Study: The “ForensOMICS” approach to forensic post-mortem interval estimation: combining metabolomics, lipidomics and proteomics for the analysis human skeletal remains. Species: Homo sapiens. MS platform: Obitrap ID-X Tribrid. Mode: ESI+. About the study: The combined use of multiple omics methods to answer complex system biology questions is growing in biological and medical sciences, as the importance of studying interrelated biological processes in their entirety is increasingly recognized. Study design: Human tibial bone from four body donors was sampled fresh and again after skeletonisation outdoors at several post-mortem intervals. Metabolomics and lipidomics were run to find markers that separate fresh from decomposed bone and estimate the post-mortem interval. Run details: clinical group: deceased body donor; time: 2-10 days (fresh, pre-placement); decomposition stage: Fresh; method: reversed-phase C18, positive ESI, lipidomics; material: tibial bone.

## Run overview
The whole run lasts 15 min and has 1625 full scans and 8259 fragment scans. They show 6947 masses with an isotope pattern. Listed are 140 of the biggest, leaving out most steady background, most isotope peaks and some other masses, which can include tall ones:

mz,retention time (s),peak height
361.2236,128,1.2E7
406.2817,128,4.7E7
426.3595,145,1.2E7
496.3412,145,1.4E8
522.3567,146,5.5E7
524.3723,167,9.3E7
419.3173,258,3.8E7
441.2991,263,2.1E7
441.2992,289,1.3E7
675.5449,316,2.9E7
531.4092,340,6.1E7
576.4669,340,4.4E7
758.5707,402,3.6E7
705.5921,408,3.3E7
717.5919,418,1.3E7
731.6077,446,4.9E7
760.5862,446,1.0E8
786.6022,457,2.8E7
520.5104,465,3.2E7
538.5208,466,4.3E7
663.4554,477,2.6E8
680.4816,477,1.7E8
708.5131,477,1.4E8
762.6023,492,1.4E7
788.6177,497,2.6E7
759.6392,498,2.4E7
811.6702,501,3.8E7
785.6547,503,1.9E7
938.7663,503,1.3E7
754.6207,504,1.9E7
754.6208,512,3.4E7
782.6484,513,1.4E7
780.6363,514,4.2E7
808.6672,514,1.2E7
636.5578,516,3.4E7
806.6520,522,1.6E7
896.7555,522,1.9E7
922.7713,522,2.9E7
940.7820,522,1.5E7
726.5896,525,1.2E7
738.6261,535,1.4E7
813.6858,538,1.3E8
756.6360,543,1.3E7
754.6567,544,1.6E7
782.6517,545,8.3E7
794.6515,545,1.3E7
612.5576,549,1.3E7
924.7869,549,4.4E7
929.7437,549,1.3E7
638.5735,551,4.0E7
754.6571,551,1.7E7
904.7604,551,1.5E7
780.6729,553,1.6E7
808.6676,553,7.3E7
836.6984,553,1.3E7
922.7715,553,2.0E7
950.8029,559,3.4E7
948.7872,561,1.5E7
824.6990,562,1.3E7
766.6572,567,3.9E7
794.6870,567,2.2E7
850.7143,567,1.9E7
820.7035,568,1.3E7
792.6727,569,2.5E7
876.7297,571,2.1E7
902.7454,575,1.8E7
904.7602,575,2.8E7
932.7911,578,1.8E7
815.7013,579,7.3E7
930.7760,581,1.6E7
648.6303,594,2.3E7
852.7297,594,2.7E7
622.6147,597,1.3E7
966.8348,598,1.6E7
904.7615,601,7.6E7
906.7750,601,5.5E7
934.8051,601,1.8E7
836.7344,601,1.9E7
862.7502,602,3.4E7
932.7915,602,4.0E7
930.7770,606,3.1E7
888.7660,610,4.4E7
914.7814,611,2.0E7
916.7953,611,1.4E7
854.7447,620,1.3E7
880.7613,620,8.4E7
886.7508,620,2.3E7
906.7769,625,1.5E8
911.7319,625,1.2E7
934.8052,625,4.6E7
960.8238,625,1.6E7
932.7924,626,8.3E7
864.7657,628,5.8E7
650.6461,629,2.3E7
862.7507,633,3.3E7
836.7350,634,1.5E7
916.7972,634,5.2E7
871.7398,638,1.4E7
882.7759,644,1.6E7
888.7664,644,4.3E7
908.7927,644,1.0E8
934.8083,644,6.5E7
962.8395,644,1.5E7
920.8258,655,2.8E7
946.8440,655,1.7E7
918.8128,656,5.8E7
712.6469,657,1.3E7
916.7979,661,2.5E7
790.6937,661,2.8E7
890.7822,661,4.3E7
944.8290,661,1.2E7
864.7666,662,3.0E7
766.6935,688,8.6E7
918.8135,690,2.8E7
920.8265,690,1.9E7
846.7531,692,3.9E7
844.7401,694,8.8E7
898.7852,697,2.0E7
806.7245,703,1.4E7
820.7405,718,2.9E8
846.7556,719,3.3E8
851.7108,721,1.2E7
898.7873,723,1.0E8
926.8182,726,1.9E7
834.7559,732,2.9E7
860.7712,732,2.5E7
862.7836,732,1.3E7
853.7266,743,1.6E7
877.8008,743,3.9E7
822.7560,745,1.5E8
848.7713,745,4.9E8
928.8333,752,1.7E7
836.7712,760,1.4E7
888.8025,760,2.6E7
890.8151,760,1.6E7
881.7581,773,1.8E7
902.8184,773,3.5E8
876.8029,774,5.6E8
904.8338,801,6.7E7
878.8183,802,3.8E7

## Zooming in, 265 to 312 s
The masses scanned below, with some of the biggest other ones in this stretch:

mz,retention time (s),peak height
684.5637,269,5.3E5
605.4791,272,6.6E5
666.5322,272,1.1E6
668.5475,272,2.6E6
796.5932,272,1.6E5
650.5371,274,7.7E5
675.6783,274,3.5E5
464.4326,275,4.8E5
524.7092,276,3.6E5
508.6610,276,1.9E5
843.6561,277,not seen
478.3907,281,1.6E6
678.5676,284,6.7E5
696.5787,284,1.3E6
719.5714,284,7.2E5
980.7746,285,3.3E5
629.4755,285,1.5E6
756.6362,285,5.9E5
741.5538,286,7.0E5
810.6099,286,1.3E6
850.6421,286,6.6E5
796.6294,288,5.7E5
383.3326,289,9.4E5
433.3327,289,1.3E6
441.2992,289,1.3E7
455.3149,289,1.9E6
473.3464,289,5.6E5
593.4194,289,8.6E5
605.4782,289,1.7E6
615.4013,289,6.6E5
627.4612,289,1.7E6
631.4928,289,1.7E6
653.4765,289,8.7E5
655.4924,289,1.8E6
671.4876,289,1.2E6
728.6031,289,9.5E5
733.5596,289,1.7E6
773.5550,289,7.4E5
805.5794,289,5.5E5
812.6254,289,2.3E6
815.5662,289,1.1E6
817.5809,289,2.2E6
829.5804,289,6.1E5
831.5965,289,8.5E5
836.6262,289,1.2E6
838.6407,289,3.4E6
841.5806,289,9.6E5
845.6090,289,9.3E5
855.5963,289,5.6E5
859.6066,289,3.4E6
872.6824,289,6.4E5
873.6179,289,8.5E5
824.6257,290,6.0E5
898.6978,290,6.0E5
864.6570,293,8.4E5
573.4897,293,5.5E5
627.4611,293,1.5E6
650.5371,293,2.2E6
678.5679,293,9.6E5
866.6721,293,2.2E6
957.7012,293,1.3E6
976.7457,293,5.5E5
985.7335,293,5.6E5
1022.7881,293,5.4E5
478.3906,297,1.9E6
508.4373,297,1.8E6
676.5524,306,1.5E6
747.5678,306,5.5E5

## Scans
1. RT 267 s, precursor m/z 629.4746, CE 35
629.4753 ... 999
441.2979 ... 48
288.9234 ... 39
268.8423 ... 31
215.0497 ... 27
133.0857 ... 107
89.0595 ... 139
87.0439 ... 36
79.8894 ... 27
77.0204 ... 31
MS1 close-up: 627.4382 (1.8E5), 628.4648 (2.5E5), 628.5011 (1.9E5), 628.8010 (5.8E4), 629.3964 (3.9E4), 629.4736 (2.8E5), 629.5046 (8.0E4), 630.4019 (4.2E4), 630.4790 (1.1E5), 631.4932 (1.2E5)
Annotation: Ion formula probably C37H66NaO6+.
Fragment ions:
m/z 87.0439 C4H7O2+
m/z 441.2979 C26H42NaO4+ loss of C11H24O2
m/z 629.4753 C37H66NaO6+ (precursor)

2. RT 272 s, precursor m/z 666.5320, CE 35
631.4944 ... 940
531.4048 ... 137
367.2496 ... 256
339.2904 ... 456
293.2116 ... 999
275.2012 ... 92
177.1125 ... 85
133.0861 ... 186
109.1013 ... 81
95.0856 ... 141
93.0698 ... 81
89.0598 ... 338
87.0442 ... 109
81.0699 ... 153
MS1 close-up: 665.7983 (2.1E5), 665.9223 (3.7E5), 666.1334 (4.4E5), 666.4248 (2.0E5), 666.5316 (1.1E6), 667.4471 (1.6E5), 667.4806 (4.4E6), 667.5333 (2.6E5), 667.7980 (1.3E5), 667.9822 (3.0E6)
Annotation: Ion C39H72NO7+, likely [M+NH4]+ of C39H68O7; structure open. Estimated probability 0.81.
Fragment ions:
m/z 81.0699 C6H9+
m/z 87.0442 C4H7O2+
m/z 93.0698 C7H9+
m/z 95.0856 C7H11+
m/z 109.1013 C8H13+
m/z 275.2012 C18H27O2+
m/z 293.2116 C18H29O3+
m/z 339.2904 C21H39O3+
m/z 367.2496 C21H35O5+
m/z 631.4944 C39H67O6+ loss of H2O + NH3

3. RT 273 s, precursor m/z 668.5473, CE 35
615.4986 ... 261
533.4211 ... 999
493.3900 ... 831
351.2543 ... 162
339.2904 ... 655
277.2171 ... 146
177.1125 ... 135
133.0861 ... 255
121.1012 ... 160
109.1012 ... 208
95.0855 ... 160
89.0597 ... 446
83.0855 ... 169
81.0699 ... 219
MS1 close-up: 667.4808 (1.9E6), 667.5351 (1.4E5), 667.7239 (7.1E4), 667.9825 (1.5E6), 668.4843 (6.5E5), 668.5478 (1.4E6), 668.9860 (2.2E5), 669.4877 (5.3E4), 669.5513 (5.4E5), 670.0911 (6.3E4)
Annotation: Ion C39H74NO7+, likely [M+NH4]+ of C39H70O7; structure open. A better scan would help confirm this. Estimated probability 0.76. The spectrum may be mixed.
Fragment ions:
m/z 81.0699 C6H9+
m/z 83.0855 C6H11+
m/z 95.0855 C7H11+
m/z 109.1012 C8H13+
m/z 121.1012 C9H13+
m/z 277.2171 C18H29O2+
m/z 339.2904 C21H39O3+
m/z 351.2543 C21H35O4+
m/z 493.3900 C30H53O5+ loss of C9H21NO2
m/z 615.4986 C39H67O5+ loss of 2 H2O + NH3

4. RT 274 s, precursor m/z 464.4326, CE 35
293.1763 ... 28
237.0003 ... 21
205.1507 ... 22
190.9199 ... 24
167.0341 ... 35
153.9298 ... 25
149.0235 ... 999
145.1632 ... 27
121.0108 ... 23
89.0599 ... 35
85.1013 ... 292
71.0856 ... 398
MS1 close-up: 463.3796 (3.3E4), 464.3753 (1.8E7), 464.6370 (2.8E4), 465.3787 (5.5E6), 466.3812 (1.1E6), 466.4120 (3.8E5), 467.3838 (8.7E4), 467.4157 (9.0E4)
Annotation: The ion is C26H58NO5+. A better scan would help confirm this. The spectrum may be mixed.

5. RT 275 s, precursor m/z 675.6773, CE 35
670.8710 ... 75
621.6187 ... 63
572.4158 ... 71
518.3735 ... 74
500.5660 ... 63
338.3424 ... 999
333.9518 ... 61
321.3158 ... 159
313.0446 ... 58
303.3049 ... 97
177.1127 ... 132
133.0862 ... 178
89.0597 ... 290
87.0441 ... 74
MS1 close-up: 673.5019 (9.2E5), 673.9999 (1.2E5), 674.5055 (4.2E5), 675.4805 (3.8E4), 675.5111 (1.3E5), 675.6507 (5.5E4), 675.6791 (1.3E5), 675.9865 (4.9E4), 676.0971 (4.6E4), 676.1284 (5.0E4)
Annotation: The ion is C44H87N2O2+. A better scan would help confirm this. Estimated probability 0.97. The spectrum may be mixed.
Fragment ions:
m/z 87.0441 C4H7O2+
m/z 303.3049 C22H39+
m/z 321.3158 C22H41O+
m/z 338.3424 C22H44NO+

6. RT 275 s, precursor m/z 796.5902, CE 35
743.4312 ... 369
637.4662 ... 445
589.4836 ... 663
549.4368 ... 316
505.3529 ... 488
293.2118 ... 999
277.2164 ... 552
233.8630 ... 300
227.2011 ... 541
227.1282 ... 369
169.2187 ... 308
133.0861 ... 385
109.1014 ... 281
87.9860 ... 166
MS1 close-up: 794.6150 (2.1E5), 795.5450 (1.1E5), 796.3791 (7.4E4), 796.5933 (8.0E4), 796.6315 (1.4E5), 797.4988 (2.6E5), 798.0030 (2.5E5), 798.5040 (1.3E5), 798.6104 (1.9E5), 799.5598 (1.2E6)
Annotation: Fragments with one fitting formula: 109.1014 C8H13+. The spectrum may be mixed.

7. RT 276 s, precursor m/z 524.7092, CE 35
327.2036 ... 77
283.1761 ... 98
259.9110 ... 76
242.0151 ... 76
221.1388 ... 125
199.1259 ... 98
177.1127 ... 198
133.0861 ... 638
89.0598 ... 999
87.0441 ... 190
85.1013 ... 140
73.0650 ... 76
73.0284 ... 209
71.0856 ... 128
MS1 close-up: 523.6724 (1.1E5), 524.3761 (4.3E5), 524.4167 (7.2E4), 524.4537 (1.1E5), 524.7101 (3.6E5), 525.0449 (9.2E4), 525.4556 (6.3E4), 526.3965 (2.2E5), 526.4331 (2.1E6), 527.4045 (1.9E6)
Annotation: Fragments with one fitting formula: 89.0598 C4H9O2+, 87.0441 C4H7O2+, 85.1013 C6H13+, 73.0650 C4H9O+, 73.0284 C3H5O2+, 71.0856 C5H11+. Commonly read as 89.0598 (polyethylene glycol unit), though other structures fit. The spectrum may be mixed.

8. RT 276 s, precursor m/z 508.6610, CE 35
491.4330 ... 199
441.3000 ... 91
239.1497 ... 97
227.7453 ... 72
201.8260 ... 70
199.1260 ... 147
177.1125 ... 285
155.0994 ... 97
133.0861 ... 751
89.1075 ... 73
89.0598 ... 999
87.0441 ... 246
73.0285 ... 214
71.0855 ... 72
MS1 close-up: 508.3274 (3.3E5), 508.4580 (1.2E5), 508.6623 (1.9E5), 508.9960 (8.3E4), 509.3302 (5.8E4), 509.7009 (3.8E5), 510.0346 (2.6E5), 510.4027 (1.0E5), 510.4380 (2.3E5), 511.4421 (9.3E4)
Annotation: Fragments with one fitting formula: 89.1075 C4H13N2+, 89.0598 C4H9O2+, 87.0441 C4H7O2+, 73.0285 C3H5O2+, 71.0855 C5H11+. Commonly read as 89.0598 (polyethylene glycol unit), though other structures fit. The spectrum may be mixed.

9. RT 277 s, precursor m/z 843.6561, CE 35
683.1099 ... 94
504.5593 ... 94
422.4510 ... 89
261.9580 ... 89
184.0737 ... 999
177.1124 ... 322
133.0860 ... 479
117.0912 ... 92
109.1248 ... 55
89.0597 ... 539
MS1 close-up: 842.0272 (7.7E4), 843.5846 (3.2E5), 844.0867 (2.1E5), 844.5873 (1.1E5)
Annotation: Fragments with one fitting formula: 117.0912 C6H13O2+, 89.0597 C4H9O2+. Commonly read as 89.0597 (polyethylene glycol unit), though other structures fit.

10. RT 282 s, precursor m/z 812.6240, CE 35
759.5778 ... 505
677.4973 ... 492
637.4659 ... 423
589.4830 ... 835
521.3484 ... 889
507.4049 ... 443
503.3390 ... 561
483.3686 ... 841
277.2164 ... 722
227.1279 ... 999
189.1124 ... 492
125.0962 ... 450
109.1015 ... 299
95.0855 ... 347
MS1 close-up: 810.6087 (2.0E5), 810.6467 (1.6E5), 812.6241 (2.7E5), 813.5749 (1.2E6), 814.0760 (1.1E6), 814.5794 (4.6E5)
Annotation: Ion C46H86NO10+, likely [M+NH4]+ of C46H82O10; structure open. Estimated probability 0.78.
Fragment ions:
m/z 95.0855 C7H11+
m/z 109.1015 C8H13+
m/z 125.0962 C8H13O+
m/z 189.1124 C9H17O4+
m/z 227.1279 C12H19O4+
m/z 277.2164 C18H29O2+
m/z 483.3686 C28H51O6+
m/z 507.4049 C31H55O5+
m/z 589.4830 C37H65O5+
m/z 637.4659 C37H65O8+ loss of C9H21NO2
m/z 759.5778 C46H79O8+ loss of 2 H2O + NH3

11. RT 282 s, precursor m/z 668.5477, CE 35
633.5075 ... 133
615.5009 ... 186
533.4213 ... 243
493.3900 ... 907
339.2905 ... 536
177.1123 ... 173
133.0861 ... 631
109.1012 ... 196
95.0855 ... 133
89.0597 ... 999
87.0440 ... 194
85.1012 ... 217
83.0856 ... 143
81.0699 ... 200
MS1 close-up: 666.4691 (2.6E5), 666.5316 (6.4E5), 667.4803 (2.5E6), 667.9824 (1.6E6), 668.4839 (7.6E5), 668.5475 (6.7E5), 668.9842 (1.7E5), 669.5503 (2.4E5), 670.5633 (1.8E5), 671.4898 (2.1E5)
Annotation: Ion formula probably C39H74NO7+. Estimated probability 0.52. The spectrum may be mixed.
Fragment ions:
m/z 81.0699 C6H9+
m/z 83.0856 C6H11+
m/z 85.1012 C6H13+
m/z 87.0440 C4H7O2+
m/z 95.0855 C7H11+
m/z 109.1012 C8H13+
m/z 339.2905 C21H39O3+
m/z 493.3900 C30H53O5+ loss of C9H21NO2
m/z 615.5009 C39H67O5+ loss of 2 H2O + NH3
m/z 633.5075 C39H69O6+ loss of H2O + NH3

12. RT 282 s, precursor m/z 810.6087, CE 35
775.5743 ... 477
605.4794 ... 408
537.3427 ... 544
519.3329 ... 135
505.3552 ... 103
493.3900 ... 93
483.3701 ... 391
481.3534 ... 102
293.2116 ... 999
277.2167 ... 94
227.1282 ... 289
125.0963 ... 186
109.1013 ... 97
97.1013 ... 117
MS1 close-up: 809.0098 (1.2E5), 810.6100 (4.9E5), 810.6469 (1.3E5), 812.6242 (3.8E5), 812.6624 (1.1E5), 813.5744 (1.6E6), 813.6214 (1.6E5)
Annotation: Fragments with one fitting formula: 125.0963 C8H13O+, 109.1013 C8H13+, 97.1013 C7H13+.

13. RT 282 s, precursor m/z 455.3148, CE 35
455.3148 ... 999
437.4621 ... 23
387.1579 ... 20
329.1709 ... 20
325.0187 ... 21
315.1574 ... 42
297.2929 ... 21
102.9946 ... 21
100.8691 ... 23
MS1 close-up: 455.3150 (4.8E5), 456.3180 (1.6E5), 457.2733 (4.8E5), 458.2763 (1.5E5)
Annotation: The ion is C27H44NaO4+. Another ion of the same compound would help confirm this.

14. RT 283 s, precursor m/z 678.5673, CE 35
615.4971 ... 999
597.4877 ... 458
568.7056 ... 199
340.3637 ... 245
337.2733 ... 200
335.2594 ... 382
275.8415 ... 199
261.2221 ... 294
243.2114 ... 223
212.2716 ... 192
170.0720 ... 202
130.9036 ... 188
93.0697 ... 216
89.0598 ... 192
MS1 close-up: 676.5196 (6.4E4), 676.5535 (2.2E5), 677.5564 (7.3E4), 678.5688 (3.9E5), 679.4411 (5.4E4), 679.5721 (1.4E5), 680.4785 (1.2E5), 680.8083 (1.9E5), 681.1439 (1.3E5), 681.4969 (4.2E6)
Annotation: Ion formula probably C41H76NO6+. Estimated probability 0.53.
Fragment ions:
m/z 93.0697 C7H9+
m/z 170.0720 C12H10O+•
m/z 243.2114 C18H27+
m/z 261.2221 C18H29O+
m/z 335.2594 C21H35O3+
m/z 337.2733 C21H37O3+
m/z 597.4877 C39H65O4+
m/z 615.4971 C39H67O5+

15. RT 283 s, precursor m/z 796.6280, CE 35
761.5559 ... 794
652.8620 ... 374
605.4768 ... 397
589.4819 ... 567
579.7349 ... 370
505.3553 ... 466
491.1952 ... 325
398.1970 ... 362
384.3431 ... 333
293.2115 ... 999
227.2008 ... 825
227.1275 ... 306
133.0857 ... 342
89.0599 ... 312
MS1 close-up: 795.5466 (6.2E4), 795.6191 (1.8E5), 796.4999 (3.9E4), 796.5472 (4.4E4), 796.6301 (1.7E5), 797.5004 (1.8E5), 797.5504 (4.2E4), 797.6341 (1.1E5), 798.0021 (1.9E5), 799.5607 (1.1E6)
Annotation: Fragments with one fitting formula: 89.0599 C4H9O2+. Commonly read as 89.0599 (polyethylene glycol unit), though other structures fit.

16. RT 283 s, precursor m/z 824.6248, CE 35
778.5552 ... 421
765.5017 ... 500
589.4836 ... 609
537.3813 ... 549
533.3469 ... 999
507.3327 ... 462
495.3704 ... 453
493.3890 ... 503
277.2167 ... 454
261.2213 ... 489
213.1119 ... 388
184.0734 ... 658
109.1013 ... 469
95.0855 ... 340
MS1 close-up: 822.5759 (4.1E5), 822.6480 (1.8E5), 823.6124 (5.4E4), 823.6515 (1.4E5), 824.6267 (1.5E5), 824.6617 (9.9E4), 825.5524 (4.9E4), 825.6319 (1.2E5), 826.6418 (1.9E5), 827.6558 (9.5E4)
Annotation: Fragments with one fitting formula: 109.1013 C8H13+, 95.0855 C7H11+.

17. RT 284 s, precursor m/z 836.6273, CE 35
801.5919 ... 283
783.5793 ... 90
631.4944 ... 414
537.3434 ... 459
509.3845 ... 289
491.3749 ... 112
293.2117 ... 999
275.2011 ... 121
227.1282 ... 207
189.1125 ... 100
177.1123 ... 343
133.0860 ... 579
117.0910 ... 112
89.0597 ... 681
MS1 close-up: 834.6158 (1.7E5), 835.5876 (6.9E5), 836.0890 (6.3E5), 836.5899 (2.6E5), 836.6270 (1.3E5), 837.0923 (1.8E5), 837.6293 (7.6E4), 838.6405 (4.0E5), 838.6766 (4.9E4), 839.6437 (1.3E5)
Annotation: Fragments with one fitting formula: 117.0910 C6H13O2+, 89.0597 C4H9O2+. Commonly read as 89.0597 (polyethylene glycol unit), though other structures fit. The spectrum may be mixed.

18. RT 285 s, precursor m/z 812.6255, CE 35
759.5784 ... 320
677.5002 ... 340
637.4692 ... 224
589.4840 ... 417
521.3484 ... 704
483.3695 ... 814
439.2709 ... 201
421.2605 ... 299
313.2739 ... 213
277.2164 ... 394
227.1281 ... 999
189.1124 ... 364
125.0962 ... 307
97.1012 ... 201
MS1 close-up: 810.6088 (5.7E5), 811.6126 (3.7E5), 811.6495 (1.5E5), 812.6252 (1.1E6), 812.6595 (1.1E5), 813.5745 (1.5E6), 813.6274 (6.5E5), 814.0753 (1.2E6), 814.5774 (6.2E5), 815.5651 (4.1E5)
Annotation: Ion formula probably C46H86NO10+. Estimated probability 0.83.
Fragment ions:
m/z 97.1012 C7H13+
m/z 125.0962 C8H13O+
m/z 189.1124 C9H17O4+
m/z 227.1281 C12H19O4+
m/z 277.2164 C18H29O2+
m/z 313.2739 C19H37O3+
m/z 439.2709 C24H39O7+
m/z 483.3695 C28H51O6+
m/z 589.4840 C37H65O5+
m/z 637.4692 C37H65O8+ loss of C9H21NO2
m/z 759.5784 C46H79O8+ loss of 2 H2O + NH3

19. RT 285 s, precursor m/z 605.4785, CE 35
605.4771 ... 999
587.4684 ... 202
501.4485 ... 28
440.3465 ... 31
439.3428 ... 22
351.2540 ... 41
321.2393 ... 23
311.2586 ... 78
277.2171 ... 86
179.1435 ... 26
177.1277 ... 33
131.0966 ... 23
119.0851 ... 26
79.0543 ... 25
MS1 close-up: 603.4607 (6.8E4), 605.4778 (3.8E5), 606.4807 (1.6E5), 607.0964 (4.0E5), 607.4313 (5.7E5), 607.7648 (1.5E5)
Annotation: Ion formula probably C37H65O6+. A better scan would help confirm this. Estimated probability 0.83.
Fragment ions:
m/z 79.0543 C6H7+
m/z 119.0851 C9H11+
m/z 177.1277 C12H17O+
m/z 179.1435 C12H19O+
m/z 277.2171 C18H29O2+
m/z 311.2586 C19H35O3+
m/z 351.2540 C21H35O4+
m/z 439.3428 C26H47O5+ loss of C11H18O
m/z 587.4684 C37H63O5+ loss of H2O
m/z 605.4771 C37H65O6+ (precursor)

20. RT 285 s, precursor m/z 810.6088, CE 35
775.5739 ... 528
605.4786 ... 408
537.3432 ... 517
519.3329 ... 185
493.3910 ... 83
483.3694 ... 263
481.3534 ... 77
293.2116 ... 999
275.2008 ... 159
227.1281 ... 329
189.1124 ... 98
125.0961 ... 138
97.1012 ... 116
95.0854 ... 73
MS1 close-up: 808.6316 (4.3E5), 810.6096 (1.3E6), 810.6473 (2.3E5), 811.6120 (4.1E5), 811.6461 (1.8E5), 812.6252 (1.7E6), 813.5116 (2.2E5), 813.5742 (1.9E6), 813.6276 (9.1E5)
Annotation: Fragments with one fitting formula: 125.0961 C8H13O+, 97.1012 C7H13+, 95.0854 C7H11+.

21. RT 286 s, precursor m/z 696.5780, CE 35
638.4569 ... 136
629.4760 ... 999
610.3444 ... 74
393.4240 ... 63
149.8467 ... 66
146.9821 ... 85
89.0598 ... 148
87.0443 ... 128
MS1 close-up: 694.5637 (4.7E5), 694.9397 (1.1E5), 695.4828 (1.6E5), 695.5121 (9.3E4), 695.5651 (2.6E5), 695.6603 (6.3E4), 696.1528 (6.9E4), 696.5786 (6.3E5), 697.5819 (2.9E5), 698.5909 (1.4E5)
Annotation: Ion formula probably C41H78NO7+. A better scan would help confirm this. Much of the strong signal is not assigned to this ion.

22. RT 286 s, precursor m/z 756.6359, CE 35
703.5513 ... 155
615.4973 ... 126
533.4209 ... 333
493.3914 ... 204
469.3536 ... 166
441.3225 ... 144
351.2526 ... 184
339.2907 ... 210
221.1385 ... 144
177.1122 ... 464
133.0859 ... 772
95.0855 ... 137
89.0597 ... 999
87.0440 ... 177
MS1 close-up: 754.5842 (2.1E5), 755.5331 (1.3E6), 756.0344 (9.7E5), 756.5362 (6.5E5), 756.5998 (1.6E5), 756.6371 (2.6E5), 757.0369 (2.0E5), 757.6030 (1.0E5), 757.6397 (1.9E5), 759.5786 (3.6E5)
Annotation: Ion formula probably C44H86NO8+. A better scan would help confirm this. Estimated probability 0.78. The spectrum may be mixed.
Fragment ions:
m/z 87.0440 C4H7O2+
m/z 95.0855 C7H11+
m/z 339.2907 C21H39O3+
m/z 351.2526 C21H35O4+
m/z 441.3225 C25H45O6+
m/z 469.3536 C27H49O6+

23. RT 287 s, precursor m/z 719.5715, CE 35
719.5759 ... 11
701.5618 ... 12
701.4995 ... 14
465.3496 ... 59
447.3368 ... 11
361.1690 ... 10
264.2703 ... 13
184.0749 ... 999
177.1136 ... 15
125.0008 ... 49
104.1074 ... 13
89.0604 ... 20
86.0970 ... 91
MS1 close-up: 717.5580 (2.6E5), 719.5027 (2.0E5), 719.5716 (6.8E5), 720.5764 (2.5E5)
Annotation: Ion C39H80N2O7P+, likely [M+H]+ of C39H79N2O7P; structure open. Estimated probability 0.89.
Fragment ions:
m/z 86.0970 C5H12N+
m/z 125.0008 C2H6O4P+
m/z 184.0749 C12H10NO+
m/z 719.5759 C39H80N2O7P+ (precursor)

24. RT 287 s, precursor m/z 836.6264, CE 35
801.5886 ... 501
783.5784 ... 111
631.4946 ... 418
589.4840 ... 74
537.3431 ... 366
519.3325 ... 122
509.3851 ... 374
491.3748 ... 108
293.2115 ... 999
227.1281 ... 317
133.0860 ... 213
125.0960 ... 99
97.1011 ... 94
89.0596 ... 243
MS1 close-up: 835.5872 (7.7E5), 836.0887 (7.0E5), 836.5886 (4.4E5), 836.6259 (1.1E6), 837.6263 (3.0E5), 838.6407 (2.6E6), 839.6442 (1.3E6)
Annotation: Precursor loses H2O + NH3 to 801.5886. Fragments with one fitting formula: 125.0960 C8H13O+, 97.1011 C7H13+, 89.0596 C4H9O2+. Commonly read as 89.0596 (polyethylene glycol unit), though other structures fit. The spectrum may be mixed.

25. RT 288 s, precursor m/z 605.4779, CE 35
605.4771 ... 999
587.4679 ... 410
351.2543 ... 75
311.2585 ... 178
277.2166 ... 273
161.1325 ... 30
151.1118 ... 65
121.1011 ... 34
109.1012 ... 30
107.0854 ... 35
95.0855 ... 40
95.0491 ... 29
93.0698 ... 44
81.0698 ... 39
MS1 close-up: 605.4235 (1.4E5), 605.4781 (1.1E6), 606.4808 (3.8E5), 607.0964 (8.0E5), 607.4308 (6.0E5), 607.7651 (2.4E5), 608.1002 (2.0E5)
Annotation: The ion is C37H65O6+. Estimated probability 0.97. Likely class: Glycerolipids.
Fragment ions:
m/z 81.0698 C6H9+
m/z 93.0698 C7H9+
m/z 95.0491 C6H7O+
m/z 95.0855 C7H11+
m/z 107.0854 C8H11+
m/z 109.1012 C8H13+
m/z 121.1011 C9H13+
m/z 151.1118 C10H15O+
m/z 161.1325 C12H17+
m/z 277.2166 C18H29O2+
m/z 311.2585 C19H35O3+
m/z 351.2543 C21H35O4+
m/z 587.4679 C37H63O5+ loss of H2O
m/z 605.4771 C37H65O6+ (precursor)

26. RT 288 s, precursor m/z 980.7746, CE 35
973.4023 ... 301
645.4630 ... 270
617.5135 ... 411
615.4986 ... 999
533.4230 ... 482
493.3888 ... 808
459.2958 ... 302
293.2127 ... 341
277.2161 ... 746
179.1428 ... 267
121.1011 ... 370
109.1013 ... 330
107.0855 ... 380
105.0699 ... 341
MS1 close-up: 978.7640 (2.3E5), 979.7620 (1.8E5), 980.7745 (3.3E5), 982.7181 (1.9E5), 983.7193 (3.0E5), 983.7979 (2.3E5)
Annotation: Fragments with one fitting formula: 121.1011 C9H13+, 109.1013 C8H13+, 107.0855 C8H11+, 105.0699 C8H9+.

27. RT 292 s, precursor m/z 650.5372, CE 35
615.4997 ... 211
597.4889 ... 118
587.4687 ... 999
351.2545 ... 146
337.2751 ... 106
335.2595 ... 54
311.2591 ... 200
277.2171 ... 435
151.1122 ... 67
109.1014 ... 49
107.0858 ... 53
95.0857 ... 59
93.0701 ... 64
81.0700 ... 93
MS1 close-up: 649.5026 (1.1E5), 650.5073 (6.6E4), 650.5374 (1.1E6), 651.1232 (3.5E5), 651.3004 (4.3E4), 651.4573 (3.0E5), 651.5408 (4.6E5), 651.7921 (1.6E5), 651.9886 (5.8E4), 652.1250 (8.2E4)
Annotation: Ion C39H72NO6+, likely [M+NH4]+ of C39H68O6; structure open. Estimated probability 0.74. Likely class: Glycerolipids.
Fragment ions:
m/z 81.0700 C6H9+
m/z 93.0701 C7H9+
m/z 95.0857 C7H11+
m/z 107.0858 C8H11+
m/z 109.1014 C8H13+
m/z 151.1122 C10H15O+
m/z 277.2171 C18H29O2+
m/z 311.2591 C19H35O3+
m/z 335.2595 C21H35O3+
m/z 337.2751 C21H37O3+
m/z 351.2545 C21H35O4+
m/z 587.4687 C37H63O5+
m/z 597.4889 C39H65O4+ loss of 2 H2O + NH3
m/z 615.4997 C39H67O5+ loss of H2O + NH3

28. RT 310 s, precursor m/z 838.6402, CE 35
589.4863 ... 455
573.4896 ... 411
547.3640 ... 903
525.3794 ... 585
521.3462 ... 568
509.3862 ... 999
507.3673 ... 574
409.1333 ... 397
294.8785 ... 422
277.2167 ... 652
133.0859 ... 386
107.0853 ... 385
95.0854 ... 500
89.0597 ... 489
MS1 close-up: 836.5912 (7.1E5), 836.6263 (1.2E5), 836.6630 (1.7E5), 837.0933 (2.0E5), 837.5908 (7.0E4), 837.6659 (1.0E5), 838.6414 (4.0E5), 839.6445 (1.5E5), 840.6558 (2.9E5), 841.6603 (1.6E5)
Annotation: Fragments with one fitting formula: 107.0853 C8H11+, 95.0854 C7H11+, 89.0597 C4H9O2+. Commonly read as 89.0597 (polyethylene glycol unit), though other structures fit.

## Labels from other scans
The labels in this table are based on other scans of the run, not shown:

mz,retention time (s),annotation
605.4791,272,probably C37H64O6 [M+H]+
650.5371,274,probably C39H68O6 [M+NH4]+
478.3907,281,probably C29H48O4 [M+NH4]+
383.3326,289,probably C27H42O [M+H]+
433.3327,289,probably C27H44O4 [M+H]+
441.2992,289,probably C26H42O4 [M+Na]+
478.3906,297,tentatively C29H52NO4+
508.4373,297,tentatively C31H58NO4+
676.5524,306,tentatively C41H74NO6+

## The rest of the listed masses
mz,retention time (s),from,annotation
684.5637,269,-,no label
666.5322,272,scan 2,probably C39H68O7 [M+NH4]+
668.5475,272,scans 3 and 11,probably C39H70O7 [M+NH4]+ (the spectrum may be mixed)
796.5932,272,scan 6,no label
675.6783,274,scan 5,probably C44H87N2O2+ (the spectrum may be mixed)
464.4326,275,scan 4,probably C26H58NO5+ (the spectrum may be mixed)
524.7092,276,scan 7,no label
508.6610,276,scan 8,no label
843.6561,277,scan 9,no label
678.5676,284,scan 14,tentatively C41H76NO6+
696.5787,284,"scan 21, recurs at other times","tentatively C41H78NO7+ (the spectrum may be mixed) (perhaps background, or a peak's tail)"
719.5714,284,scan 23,probably C39H79N2O7P [M+H]+
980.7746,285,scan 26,no label
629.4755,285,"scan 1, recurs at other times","tentatively C37H66NaO6+ (perhaps background, or a peak's tail)"
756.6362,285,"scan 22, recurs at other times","tentatively C44H86NO8+ (the spectrum may be mixed) (perhaps background, or a peak's tail)"
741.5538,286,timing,probably [M+Na]+ of the molecule that gives 719.5714 (C39H79N2O7P)
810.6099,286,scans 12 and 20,no label
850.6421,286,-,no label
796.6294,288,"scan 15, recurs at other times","no label (perhaps background, or a peak's tail)"
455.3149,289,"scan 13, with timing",probably [M+Na]+ of the molecule that gives 433.3327 (C27H44O4)
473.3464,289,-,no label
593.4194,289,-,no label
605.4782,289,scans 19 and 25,tentatively C37H65O6+
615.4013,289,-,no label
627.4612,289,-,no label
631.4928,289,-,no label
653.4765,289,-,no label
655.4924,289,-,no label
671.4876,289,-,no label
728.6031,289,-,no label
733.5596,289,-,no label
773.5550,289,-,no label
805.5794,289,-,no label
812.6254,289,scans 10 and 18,probably C46H82O10 [M+NH4]+
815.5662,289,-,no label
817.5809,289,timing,probably [M+Na]+ of the molecule that gives 812.6254 (C46H82O10)
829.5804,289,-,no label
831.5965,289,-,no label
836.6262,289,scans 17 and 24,no label
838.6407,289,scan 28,no label
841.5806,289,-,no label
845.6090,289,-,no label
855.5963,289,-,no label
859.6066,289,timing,probably [2M+Na]+ of the molecule that gives 441.2992 (C26H42O4)
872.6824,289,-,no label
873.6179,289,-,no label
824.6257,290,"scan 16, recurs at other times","no label (perhaps background, or a peak's tail)"
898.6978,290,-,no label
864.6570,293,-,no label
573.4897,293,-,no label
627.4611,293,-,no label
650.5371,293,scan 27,probably C39H68O6 [M+NH4]+
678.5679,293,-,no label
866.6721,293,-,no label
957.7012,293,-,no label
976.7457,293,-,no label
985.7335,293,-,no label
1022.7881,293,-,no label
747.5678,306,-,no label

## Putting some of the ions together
- At 284 s, 2 masses probably come from one molecule, C39H79N2O7P: 719.5714 [M+H]+ and 741.5538 [M+Na]+.
- At 289 s, 2 masses probably come from one molecule, C46H82O10: 812.6254 [M+NH4]+ and 817.5809 [M+Na]+.
- At 289 s, 2 masses probably come from one molecule, C26H42O4: 441.2992 [M+Na]+ and 859.6066 [2M+Na]+.
- At 289 s, 2 masses probably come from one molecule, C27H44O4: 433.3327 [M+H]+ and 455.3149 [M+Na]+.